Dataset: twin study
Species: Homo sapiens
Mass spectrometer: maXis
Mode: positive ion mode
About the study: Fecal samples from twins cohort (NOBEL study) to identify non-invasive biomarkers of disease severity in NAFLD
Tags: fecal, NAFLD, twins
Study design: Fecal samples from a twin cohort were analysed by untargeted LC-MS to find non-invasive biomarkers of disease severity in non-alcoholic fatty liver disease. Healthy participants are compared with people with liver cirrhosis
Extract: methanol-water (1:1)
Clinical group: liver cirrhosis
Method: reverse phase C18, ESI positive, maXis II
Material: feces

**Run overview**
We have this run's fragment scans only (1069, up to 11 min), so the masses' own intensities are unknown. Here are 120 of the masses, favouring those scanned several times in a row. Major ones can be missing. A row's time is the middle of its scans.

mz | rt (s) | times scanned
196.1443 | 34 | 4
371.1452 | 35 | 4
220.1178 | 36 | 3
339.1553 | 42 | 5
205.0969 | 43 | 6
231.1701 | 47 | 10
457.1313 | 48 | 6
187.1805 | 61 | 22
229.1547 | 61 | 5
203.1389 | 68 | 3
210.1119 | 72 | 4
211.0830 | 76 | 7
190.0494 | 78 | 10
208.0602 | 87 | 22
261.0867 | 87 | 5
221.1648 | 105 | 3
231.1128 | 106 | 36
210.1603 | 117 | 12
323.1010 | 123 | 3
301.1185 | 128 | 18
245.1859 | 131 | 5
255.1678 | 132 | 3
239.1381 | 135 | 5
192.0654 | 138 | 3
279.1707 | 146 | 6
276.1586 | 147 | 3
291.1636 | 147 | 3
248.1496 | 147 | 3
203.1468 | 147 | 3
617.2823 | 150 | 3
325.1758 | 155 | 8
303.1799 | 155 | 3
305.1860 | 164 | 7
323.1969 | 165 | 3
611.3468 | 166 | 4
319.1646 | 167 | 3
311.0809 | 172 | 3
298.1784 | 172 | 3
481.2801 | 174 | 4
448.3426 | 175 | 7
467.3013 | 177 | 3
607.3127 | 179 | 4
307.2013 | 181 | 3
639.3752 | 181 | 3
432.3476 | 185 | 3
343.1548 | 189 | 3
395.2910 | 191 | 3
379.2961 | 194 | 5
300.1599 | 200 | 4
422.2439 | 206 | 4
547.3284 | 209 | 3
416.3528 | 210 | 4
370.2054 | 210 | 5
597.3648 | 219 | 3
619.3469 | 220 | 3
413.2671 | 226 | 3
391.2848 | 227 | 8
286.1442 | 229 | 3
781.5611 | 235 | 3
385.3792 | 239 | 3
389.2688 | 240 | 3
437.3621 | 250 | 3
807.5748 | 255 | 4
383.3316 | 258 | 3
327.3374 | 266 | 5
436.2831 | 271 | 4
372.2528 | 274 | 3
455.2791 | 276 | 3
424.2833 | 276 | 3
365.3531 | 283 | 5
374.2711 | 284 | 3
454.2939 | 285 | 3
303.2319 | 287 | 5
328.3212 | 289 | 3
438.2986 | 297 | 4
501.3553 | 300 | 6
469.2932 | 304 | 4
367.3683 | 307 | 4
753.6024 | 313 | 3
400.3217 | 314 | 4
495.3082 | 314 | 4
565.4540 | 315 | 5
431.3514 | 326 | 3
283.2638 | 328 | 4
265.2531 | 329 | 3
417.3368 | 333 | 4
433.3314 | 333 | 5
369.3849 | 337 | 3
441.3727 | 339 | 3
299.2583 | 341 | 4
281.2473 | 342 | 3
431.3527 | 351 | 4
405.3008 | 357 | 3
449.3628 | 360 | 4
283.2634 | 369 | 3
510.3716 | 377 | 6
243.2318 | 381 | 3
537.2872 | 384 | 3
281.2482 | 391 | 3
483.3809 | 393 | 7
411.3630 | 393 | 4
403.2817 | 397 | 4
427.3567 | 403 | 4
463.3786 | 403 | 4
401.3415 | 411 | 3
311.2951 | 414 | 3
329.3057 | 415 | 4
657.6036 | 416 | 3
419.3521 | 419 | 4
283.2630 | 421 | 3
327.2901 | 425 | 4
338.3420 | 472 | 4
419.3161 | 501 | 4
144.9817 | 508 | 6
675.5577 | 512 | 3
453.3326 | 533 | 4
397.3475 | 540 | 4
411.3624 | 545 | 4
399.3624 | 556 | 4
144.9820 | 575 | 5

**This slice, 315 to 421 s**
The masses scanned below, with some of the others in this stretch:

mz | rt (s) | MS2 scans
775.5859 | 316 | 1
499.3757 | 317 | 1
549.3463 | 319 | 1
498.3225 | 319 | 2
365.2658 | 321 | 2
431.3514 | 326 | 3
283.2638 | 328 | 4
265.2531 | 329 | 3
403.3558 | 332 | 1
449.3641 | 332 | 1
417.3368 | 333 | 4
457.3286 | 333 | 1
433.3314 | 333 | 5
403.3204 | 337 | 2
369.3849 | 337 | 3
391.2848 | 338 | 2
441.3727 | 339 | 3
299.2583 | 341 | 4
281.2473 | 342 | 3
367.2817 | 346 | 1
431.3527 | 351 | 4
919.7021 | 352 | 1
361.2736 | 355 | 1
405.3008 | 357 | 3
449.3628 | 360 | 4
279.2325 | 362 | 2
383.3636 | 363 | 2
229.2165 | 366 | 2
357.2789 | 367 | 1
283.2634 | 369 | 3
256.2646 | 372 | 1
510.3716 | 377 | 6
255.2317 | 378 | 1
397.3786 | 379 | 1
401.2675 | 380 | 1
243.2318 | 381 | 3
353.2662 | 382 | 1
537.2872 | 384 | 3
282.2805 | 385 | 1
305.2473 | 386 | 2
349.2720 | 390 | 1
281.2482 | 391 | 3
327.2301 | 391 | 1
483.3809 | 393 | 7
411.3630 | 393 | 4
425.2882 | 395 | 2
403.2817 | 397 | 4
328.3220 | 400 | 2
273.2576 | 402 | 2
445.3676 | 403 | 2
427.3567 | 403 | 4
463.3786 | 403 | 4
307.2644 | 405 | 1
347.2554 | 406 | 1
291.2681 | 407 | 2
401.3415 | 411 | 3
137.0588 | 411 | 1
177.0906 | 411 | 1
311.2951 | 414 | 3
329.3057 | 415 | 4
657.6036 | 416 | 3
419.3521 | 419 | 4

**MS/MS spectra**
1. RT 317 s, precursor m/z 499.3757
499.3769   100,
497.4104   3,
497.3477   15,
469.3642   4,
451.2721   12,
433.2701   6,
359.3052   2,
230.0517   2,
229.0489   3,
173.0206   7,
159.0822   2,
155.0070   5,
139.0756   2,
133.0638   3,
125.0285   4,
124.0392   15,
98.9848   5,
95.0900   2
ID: Precursor loses CH2O to 469.3642. Small ions: 124.0392 C6H6NO2+. No confident formula. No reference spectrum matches.

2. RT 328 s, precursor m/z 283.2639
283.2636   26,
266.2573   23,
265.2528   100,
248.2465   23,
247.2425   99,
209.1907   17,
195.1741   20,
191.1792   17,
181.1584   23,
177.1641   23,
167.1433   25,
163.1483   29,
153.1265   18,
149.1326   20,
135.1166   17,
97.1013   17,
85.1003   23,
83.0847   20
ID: Ion formula C18H35O2+; adduct and structure open.

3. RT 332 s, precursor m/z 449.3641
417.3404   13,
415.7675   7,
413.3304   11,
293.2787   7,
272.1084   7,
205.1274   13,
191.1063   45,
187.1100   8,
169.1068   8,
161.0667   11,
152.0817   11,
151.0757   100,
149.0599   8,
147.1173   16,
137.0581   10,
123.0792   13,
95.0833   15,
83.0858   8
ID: Small ions: 83.0858 C6H11+. No confident formula. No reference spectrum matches.

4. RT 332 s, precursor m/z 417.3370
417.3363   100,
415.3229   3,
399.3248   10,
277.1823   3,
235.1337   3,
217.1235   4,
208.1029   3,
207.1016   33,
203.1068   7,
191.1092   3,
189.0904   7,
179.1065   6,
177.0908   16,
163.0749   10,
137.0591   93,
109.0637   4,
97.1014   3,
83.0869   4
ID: Peaks explained: 207.1016 C12H15O3+, 137.0591 C8H9O2+. Ion formula C27H45O3+; adduct and structure open.

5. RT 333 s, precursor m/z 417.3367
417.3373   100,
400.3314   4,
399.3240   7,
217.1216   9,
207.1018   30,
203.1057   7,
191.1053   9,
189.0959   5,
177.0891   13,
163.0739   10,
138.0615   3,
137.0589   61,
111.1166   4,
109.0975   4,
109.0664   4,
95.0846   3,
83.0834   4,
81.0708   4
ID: Fragments: 207.1018 C12H15O3+, 191.1053 C12H15O2+, 163.0739 C10H11O2+, 137.0589 C8H9O2+. Ion formula C27H45O3+; adduct and structure open.

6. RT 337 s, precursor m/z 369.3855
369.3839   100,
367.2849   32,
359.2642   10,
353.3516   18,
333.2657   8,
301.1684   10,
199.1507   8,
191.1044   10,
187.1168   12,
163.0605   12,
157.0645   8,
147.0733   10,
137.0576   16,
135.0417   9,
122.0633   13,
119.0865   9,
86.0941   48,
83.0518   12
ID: Best ion formula, uncertain: C23H49N2O+. This scan alone may not settle the call.

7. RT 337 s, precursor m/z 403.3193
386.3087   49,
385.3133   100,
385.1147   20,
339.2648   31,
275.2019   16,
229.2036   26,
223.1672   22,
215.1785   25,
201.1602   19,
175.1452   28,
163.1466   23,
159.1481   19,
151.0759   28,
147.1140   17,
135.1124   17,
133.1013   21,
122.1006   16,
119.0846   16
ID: Ion formula C26H43O3+; adduct and structure open. This scan alone may not settle the call. Some main peaks are unassigned, so the spectrum may be mixed.

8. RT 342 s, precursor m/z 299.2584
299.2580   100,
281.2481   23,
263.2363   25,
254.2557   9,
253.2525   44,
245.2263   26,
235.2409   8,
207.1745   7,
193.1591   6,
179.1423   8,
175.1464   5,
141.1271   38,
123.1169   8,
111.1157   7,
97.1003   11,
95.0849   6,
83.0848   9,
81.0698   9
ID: Fragments: 253.2525 C17H33O+, 141.1271 C9H17O+. Ion formula C18H35O3+; adduct and structure open. Likely class: Fatty Acyls.

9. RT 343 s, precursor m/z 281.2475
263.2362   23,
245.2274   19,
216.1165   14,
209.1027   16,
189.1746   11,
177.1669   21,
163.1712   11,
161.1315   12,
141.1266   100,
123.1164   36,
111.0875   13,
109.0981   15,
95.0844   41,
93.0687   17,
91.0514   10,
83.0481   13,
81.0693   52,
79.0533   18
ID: Ion formula C18H33O2+; adduct and structure open.

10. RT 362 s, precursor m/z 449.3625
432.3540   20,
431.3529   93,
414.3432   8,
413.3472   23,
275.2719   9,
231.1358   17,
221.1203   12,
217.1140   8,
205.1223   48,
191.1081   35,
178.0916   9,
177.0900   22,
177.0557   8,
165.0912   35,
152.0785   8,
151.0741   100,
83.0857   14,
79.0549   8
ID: Fragment formulas: 205.1223 C13H17O2+, 177.0900 C11H13O2+, 165.0912 C10H13O2+, 151.0741 C9H11O2+. Ion formula C28H49O4+; adduct and structure open.

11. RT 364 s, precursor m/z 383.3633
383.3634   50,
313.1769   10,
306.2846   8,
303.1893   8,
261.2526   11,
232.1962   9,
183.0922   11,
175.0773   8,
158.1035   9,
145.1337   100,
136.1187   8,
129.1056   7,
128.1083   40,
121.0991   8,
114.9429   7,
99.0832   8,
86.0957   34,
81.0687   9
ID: Best ion formula, uncertain: C23H47N2O2+.
Possible structures for C23H46N2O2 [M+H]+ (probability):
  CCCCCCCCCCCCCCCC(=O)NCCCCCNC(C)=O (in silico) 0.09
  other 0.91

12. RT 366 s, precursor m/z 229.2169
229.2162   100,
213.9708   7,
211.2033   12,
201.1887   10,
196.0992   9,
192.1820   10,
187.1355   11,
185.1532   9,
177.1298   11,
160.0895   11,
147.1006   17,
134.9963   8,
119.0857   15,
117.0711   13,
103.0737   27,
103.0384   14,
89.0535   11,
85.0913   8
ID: Ion formula C14H29O2+; adduct and structure open. This scan alone may not settle the call.

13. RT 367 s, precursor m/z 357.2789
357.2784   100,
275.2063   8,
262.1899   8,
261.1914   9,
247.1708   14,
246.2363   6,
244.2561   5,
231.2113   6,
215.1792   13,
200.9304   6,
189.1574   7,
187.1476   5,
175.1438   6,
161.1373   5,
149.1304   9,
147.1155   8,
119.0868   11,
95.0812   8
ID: Assigned product ions: 215.1792 C16H23+, 187.1476 C14H19+, 147.1155 C11H15+. Best ion formula, uncertain: C24H37O2+.

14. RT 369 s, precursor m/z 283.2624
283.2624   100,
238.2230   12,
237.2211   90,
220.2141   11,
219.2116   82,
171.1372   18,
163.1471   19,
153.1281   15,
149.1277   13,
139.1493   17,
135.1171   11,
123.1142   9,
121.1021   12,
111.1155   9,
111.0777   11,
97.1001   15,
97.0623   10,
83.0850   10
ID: Ion formula C18H35O2+; adduct and structure open. This scan alone may not settle the call.

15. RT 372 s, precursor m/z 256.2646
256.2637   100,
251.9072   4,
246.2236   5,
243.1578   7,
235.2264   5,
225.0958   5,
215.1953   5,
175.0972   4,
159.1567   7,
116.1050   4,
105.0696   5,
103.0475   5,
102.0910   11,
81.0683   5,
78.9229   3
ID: Best ion formula, uncertain: C16H34NO+. This scan alone may not settle the call.

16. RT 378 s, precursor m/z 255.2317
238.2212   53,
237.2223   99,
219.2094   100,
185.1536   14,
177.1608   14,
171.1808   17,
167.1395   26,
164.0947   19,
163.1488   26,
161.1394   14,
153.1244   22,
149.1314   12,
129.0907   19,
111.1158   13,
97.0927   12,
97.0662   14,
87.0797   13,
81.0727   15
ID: Precursor loses 2 H2O to 219.2094. Fragment formulas: 219.2094 C16H27+, 185.1536 C11H21O2+, 129.0907 C7H13O2+, 111.1158 C8H15+, 87.0797 C5H11O+. Ion formula C16H31O2+; adduct and structure open.

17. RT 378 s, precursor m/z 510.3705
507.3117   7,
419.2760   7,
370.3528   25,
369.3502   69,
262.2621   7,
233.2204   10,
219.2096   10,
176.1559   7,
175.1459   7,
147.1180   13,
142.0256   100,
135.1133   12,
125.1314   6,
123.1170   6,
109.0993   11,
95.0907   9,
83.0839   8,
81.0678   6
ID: Precursor loses C2H8NO4P to 369.3502. Fragment formulas: 369.3502 C27H45+, 219.2096 C16H27+, 142.0256 C2H9NO4P+, 125.1314 C9H17+, 123.1170 C9H15+. [M+H]+ of C29H52NO4P; probably CC(C)CCCC(C)C1CCC2C3CC=C4CC(OP(=O)(O)OCCN)CCC4(C)C3CCC12C or a near isomer.
Possible structures (probability):
  CC(C)CCCC(C)C1CCC2C3CC=C4CC(OP(=O)(O)OCCN)CCC4(C)C3CCC12C as [M+H]+ 0.23
  CC(C)CCCC(C)C1CCC2C3CC=C4CC(OP5(=O)OCCO5)CCC4(C)C3CCC12C as [M+NH4]+ 0.05
  other 0.72

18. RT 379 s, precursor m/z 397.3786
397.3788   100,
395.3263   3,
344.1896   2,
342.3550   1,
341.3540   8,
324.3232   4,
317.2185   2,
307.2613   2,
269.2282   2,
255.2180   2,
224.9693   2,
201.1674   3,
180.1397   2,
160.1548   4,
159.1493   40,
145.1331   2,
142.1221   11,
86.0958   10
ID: Small ions: 159.1493 C8H19N2O+, 142.1221 C8H16NO+, 86.0958 C5H12N+. Commonly read as 86.0958 (leucine or isoleucine immonium), though other structures fit. Formula candidates: C24H49N2O2+, score 0.34. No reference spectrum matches.

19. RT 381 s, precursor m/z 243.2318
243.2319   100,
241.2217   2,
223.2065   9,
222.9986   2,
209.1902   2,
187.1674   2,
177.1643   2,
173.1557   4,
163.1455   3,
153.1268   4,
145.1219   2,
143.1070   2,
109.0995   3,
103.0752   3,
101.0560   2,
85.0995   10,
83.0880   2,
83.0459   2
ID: Peaks explained: 145.1219 C8H17O2+, 143.1070 C8H15O2+, 103.0752 C5H11O2+. Ion C15H31O2+, likely [M+H]+ of C15H30O2; structure open.

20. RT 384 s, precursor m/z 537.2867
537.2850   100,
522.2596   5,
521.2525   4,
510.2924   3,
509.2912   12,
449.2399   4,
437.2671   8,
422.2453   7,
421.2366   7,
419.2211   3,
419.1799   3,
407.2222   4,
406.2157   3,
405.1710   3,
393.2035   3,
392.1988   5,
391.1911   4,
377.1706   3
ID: Precursor loses CO to 509.2912. Ion C33H37N4O3+, likely [M+H]+ of C33H36N4O3; structure open.

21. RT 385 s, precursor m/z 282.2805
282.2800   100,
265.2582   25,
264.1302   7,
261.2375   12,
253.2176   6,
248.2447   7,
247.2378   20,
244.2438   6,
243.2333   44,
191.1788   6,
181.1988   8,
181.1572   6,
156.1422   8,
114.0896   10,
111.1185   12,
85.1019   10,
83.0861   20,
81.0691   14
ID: Small ions: 81.0691 C6H9+. No confident formula. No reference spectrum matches.

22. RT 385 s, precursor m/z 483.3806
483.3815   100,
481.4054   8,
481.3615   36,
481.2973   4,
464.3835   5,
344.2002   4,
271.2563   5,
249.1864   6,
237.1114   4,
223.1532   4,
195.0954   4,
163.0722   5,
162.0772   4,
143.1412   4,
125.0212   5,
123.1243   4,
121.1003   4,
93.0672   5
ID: Best ion formula, uncertain: C30H52NaO3+.

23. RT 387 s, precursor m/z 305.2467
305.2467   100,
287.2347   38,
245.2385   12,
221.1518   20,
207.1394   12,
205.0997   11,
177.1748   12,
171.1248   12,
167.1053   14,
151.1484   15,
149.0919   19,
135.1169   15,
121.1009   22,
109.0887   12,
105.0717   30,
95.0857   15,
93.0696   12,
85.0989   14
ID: Precursor loses H2O to 287.2347. Best ion formula, uncertain: C20H33O2+.

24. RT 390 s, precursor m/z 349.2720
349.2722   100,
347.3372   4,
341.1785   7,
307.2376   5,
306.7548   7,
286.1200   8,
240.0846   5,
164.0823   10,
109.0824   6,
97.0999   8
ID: Ion formula C20H38NaO3+; adduct and structure open. This ion alone may not settle the call.

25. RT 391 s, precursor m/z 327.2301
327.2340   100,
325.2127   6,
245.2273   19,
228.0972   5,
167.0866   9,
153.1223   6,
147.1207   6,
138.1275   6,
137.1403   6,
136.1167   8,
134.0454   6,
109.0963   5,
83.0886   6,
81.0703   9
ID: Small ions: 138.1275 C9H16N+, 134.0454 C5H4N5+. No confident formula. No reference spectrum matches.

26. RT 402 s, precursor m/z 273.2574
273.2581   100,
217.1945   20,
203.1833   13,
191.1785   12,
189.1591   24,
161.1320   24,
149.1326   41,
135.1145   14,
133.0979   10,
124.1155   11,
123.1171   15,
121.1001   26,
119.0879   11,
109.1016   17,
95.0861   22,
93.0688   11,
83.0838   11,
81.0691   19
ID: Ion formula C20H33+; adduct and structure open.

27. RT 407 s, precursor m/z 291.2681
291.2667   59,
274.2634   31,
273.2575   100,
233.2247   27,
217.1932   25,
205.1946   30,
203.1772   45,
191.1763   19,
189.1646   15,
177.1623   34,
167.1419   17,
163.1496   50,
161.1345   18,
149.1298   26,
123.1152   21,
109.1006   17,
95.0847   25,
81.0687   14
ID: Precursor loses H2O to 273.2575. Ion formula C20H35O+; adduct and structure open. This scan alone may not settle the call.
Possible structures for C20H36O2 [M+H-H2O]+ (probability):
  Sclareol, C=CC(C)(O)CCC1C(C)(O)CCC2C(C)(C)CCCC21C 0.09
  other 0.91

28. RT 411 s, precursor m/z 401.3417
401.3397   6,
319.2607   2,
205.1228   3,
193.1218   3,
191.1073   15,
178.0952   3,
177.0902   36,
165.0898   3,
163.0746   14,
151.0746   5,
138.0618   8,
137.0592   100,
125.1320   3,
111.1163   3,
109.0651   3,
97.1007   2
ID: Assigned ions: 177.0902 C11H13O2+, 163.0746 C10H11O2+, 151.0746 C9H11O2+, 137.0592 C8H9O2+. Ion formula C27H45O2+; adduct and structure open.

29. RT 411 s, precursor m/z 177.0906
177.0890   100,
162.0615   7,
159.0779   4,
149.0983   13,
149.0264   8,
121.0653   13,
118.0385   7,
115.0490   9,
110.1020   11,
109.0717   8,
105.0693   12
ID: Peaks explained: 121.0653 C8H9O+, 105.0693 C8H9+. Best ion formula, uncertain: C11H13O2+.

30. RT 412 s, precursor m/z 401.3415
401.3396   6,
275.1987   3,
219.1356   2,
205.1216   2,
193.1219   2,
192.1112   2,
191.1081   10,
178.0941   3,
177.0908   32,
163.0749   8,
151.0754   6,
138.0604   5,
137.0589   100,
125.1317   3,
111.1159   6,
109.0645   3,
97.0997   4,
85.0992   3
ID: Ion formula C27H45O2+; adduct and structure open.

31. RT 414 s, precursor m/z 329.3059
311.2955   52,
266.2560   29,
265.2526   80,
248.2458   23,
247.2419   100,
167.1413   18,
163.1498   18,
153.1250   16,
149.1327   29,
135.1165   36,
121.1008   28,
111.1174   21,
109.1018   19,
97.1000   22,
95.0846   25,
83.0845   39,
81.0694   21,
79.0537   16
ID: Assigned product ions: 265.2526 C18H33O+, 247.2419 C18H31+, 83.0845 C6H11+. Ion C20H41O3+, likely [M+H]+ of C20H40O3; structure open.
Possible structures for C20H40O3 [M+H]+ (probability):
  ethyl 12-hydroxyoctadecanoate, CCCCCCC(O)CCCCCCCCCCC(=O)OCC 0.09
  ethyl 10-hydroxyoctadecanoate, CCCCCCCCC(O)CCCCCCCCC(=O)OCC 0.07
  ethyl 9-hydroxyoctadecanoate, CCCCCCCCCC(O)CCCCCCCC(=O)OCC 0.06
  other 0.78

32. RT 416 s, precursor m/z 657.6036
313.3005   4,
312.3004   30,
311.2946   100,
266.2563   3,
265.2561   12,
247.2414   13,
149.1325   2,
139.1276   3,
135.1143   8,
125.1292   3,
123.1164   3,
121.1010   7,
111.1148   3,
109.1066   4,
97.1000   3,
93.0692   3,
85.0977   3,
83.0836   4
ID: Ion formula C40H81O6+; adduct and structure open.

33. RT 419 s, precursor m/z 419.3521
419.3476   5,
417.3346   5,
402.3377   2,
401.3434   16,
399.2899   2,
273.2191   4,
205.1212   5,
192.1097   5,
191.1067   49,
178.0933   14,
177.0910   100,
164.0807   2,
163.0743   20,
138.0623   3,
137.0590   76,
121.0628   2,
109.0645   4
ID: Ion C27H47O3+, likely [M+H]+ of C27H46O3; structure open. Likely class: Prenol lipids.
Possible structures for C27H46O3 [M+H]+ (probability):
  Cc1cc(O)cc2c1OC(C)(CCCC(C)CCCC(C)CCCC(C)CO)CC2 0.49
  other 0.51

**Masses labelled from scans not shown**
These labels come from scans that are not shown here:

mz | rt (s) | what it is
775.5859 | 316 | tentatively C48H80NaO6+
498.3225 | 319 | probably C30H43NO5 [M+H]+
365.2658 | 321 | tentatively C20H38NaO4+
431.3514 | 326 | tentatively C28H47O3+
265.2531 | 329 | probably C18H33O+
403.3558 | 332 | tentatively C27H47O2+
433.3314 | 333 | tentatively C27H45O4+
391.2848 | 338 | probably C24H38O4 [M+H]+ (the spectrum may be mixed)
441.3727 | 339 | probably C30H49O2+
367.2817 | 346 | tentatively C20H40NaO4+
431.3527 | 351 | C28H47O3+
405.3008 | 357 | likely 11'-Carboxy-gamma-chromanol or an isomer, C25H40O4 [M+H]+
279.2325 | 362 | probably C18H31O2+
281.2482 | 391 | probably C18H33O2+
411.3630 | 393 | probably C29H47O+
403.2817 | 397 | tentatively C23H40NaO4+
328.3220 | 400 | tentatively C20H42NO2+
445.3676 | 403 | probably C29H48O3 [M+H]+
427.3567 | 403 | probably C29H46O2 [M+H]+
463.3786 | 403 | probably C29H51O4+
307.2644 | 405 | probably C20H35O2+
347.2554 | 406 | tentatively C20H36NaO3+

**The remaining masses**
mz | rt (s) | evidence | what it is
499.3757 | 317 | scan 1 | unknown
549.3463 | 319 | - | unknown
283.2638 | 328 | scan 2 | C18H35O2+
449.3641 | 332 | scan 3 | unknown
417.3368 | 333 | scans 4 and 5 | C27H45O3+
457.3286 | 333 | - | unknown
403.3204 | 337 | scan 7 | probably C26H43O3+ (the spectrum may be mixed)
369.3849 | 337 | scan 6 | tentatively C23H49N2O+
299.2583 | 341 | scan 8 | C18H35O3+
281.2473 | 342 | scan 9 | C18H33O2+
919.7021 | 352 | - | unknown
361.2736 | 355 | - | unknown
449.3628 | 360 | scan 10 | C28H49O4+
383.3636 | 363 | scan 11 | tentatively C23H47N2O2+
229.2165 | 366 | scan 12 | probably C14H29O2+
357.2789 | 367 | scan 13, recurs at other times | tentatively C24H37O2+ (perhaps background, or a peak's tail)
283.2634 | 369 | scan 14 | probably C18H35O2+
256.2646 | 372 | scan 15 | tentatively C16H34NO+
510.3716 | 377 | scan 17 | likely CC(C)CCCC(C)C1CCC2C3CC=C4CC(OP(=O)(O)OCCN)CCC4(C)C3CCC12C or an isomer, C29H52NO4P [M+H]+
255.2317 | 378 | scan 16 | probably C16H31O2+
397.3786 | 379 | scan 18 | unknown
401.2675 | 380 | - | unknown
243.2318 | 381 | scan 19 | probably C15H30O2 [M+H]+
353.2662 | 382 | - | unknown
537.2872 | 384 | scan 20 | probably C33H36N4O3 [M+H]+
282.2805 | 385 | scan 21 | unknown
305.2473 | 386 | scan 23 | tentatively C20H33O2+
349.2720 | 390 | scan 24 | probably C20H38NaO3+
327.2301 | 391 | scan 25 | unknown
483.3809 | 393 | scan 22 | tentatively C30H52NaO3+
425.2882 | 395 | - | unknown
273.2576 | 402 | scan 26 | C20H33+
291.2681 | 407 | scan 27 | probably C20H35O+
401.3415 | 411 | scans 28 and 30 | C27H45O2+
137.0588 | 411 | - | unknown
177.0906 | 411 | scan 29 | tentatively C11H13O2+
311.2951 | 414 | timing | probably [M+H-H2O]+ of the molecule that gives 329.3057 (C20H40O3)
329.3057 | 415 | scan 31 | probably C20H40O3 [M+H]+
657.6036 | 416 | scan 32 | C40H81O6+
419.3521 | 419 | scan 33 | probably C27H46O3 [M+H]+

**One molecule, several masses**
- At 415 s, 2 masses probably come from one molecule, C20H40O3: 329.3057 [M+H]+ and 311.2951 [M+H-H2O]+.